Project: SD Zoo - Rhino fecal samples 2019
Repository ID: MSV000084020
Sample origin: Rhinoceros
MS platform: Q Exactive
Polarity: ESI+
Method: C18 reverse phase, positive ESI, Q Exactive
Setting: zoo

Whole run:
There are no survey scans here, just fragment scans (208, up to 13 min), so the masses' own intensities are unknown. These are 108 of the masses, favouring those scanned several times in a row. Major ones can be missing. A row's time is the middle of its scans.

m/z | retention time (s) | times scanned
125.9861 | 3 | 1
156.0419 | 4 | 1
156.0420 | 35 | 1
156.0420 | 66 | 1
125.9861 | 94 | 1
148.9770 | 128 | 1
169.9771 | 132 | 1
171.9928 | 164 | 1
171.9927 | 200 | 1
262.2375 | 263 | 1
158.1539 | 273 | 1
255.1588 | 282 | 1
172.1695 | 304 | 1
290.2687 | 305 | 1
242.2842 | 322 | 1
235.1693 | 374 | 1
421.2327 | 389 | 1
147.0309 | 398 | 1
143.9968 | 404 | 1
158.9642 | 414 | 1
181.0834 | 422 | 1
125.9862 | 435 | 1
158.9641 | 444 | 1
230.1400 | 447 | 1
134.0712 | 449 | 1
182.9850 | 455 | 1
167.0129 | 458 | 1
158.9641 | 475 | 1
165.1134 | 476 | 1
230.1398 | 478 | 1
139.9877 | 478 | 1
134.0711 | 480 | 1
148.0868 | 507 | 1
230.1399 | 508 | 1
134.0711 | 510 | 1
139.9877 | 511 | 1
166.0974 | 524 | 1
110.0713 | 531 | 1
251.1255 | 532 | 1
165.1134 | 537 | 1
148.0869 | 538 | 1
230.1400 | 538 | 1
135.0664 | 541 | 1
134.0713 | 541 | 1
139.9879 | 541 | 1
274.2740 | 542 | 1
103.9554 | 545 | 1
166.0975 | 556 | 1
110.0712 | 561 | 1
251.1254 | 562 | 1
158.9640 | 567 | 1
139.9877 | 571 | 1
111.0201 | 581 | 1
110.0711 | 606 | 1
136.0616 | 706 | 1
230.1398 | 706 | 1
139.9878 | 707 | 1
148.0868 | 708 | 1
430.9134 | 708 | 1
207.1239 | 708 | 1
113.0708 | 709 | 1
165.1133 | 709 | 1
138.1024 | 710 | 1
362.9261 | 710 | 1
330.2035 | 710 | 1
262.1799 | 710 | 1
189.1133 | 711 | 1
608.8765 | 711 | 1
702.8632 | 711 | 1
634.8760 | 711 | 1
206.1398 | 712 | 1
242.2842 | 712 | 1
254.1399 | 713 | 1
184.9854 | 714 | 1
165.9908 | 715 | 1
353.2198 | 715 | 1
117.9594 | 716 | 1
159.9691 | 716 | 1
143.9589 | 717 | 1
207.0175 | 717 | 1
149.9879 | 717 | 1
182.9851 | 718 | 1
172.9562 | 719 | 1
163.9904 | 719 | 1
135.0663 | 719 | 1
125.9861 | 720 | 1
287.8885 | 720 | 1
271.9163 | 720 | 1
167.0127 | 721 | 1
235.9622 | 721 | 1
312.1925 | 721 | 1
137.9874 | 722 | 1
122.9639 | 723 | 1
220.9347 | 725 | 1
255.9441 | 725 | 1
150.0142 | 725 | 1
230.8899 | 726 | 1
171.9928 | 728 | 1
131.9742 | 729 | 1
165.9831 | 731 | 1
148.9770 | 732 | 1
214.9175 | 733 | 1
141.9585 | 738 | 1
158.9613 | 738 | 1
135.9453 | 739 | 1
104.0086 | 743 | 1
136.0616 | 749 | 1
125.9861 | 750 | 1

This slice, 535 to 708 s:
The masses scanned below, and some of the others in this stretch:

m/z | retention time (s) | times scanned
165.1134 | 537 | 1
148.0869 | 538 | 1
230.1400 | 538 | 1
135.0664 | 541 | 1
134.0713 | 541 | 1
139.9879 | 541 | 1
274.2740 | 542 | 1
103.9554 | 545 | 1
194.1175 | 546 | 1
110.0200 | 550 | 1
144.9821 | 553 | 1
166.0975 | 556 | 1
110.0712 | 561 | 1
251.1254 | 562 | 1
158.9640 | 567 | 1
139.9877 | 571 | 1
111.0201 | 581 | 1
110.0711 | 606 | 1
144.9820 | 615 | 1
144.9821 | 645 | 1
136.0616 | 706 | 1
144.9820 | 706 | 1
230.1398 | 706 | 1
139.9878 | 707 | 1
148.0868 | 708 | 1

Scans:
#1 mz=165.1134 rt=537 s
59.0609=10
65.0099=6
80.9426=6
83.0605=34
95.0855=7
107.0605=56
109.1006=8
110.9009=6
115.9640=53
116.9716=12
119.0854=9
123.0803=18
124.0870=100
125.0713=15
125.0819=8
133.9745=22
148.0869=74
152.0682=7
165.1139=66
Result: Tentative composition C8H13N4+. Confidence 0.88.

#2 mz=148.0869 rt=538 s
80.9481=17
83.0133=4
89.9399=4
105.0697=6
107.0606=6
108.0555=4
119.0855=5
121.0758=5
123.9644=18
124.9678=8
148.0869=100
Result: The ion is C8H10N3+. This scan alone may not settle the call.

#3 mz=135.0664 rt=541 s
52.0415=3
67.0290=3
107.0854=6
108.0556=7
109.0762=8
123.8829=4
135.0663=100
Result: C6H7N4+; most likely C6H6N4 as [M+H]+. No structure assigned.

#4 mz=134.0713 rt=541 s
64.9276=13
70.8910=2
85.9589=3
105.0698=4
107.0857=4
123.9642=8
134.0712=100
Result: Tentative composition C7H8N3+.

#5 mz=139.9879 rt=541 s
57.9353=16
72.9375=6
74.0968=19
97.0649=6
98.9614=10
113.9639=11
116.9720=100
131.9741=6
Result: Reads as inorganic or metal-containing ion. Confidence 0.80.

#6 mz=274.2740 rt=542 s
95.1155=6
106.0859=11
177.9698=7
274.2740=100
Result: The ion is C16H36NO2+.

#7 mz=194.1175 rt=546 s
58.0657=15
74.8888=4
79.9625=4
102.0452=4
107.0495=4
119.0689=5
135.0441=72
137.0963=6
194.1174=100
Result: [M]+ of C11H16NO2; best candidate, uncertain: (4-carboxyphenyl)methyl-trimethylazanium, C[N+](C)(C)Cc1ccc(C(=O)O)cc1. Confidence 0.56.
Chance of each structure for C11H16NO2 [M]+: (4-carboxyphenyl)methyl-trimethylazanium, C[N+](C)(C)Cc1ccc(C(=O)O)cc1, p=0.56; (3-carboxyphenyl)methyl-trimethylazanium, C[N+](C)(C)Cc1cccc(C(=O)O)c1, p=0.06; something else, p=0.38

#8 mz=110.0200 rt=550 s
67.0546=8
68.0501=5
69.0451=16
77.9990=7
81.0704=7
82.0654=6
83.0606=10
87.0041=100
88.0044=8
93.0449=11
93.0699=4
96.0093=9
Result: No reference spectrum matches. Formula: undetermined.

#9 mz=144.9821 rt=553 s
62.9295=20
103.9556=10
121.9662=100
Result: Reads as inorganic or metal-containing ion. Confidence 0.80.

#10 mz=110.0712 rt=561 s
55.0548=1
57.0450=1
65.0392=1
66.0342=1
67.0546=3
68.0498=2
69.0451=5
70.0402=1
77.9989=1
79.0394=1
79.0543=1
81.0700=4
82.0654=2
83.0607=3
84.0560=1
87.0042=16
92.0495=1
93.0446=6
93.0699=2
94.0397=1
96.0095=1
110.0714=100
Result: The ion is C5H8N3+.

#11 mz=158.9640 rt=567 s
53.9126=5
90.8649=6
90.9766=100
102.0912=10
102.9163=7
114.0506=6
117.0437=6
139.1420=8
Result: Reads as salt cluster ion. Confidence 0.65.

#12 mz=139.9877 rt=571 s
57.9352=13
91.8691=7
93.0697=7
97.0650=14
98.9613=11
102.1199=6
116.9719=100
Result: Reads as inorganic or metal-containing ion. Confidence 0.80.

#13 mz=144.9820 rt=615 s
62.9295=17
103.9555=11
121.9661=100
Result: Reads as inorganic or metal-containing ion. Confidence 0.80.

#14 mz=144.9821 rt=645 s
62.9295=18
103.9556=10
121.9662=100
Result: Reads as inorganic or metal-containing ion. Confidence 0.80.

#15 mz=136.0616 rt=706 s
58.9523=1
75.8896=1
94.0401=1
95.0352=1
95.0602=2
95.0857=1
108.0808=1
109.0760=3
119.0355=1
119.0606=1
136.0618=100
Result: The ion is C5H6N5+.

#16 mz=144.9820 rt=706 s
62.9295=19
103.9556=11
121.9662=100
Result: Reads as inorganic or metal-containing ion. Confidence 0.80.

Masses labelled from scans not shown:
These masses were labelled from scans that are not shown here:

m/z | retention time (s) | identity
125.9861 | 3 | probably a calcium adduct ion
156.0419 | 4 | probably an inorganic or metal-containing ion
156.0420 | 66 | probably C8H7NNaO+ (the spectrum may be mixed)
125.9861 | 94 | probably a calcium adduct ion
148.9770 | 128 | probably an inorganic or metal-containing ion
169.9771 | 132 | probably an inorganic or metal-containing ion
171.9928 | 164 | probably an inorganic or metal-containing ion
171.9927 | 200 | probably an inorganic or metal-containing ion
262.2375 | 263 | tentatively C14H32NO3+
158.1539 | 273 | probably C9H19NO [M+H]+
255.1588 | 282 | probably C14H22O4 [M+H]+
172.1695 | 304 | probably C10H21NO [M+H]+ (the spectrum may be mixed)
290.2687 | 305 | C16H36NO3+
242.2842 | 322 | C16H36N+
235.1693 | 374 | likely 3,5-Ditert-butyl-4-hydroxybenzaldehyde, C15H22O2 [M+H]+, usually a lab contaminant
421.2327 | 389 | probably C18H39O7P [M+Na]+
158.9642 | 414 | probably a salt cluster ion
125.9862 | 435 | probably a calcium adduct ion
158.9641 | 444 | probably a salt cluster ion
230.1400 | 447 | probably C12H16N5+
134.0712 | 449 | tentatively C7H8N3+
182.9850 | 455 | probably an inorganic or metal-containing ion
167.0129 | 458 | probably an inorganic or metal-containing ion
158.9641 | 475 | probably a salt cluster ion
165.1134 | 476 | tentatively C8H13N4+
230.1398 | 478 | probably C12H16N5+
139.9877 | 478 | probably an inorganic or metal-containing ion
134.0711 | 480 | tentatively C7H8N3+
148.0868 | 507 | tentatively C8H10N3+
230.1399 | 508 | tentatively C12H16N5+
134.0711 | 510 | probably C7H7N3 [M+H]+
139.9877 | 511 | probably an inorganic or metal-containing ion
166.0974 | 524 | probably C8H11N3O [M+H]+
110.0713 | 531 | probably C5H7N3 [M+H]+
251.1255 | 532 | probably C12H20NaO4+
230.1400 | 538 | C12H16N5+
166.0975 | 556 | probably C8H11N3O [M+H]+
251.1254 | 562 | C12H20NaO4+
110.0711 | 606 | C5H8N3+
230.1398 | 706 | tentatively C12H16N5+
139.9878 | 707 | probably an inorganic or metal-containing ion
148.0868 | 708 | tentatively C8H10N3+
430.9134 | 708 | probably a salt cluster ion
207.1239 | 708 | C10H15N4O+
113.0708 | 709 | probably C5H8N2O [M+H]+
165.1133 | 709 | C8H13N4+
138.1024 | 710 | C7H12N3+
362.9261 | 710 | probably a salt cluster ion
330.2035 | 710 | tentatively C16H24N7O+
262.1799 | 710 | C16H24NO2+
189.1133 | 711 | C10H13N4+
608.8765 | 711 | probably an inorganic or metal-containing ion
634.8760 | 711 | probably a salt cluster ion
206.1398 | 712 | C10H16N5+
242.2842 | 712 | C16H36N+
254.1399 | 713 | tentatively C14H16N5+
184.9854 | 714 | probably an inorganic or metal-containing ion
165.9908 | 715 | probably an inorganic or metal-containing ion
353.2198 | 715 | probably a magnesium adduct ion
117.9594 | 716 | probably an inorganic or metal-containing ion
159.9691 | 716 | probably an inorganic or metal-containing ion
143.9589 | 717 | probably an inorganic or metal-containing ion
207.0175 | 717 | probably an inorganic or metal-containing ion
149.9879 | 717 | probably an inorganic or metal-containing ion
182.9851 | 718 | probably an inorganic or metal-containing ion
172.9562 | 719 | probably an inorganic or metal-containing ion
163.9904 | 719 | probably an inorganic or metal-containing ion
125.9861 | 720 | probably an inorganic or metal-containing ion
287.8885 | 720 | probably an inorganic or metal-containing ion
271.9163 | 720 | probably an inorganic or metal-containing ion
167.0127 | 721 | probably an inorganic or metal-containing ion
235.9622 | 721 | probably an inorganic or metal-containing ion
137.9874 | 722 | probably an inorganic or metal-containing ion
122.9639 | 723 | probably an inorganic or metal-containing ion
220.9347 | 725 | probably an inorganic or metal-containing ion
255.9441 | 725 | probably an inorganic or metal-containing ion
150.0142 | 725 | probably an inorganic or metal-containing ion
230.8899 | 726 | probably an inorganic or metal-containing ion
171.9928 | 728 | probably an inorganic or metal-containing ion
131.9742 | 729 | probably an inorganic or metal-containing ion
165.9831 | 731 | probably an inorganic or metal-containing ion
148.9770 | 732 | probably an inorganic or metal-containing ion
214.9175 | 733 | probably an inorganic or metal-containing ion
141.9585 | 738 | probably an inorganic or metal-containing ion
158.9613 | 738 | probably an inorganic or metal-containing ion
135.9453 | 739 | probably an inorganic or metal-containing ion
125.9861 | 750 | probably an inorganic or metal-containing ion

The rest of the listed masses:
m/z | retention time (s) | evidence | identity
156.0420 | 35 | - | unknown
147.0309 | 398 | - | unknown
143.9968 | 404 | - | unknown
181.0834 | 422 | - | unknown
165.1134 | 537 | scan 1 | tentatively C8H13N4+
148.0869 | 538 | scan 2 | probably C8H10N3+
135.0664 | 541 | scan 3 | probably C6H6N4 [M+H]+
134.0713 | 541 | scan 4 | tentatively C7H8N3+
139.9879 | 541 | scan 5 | probably an inorganic or metal-containing ion
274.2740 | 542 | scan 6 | probably C16H36NO2+
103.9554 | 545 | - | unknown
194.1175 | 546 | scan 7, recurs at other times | tentatively (4-carboxyphenyl)methyl-trimethylazanium, C11H16NO2 [M]+, usually a lab contaminant (perhaps background, or a peak's tail)
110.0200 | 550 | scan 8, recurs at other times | unknown (perhaps background, or a peak's tail)
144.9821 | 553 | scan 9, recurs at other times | probably an inorganic or metal-containing ion (perhaps background, or a peak's tail)
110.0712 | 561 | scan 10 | probably C5H8N3+
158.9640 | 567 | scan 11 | probably a salt cluster ion
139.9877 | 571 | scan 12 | probably an inorganic or metal-containing ion
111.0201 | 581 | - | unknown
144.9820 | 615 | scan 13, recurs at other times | probably an inorganic or metal-containing ion (perhaps background, or a peak's tail)
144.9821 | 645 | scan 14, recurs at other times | probably an inorganic or metal-containing ion (perhaps background, or a peak's tail)
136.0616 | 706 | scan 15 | probably C5H6N5+
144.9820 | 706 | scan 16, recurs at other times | probably an inorganic or metal-containing ion (perhaps background, or a peak's tail)
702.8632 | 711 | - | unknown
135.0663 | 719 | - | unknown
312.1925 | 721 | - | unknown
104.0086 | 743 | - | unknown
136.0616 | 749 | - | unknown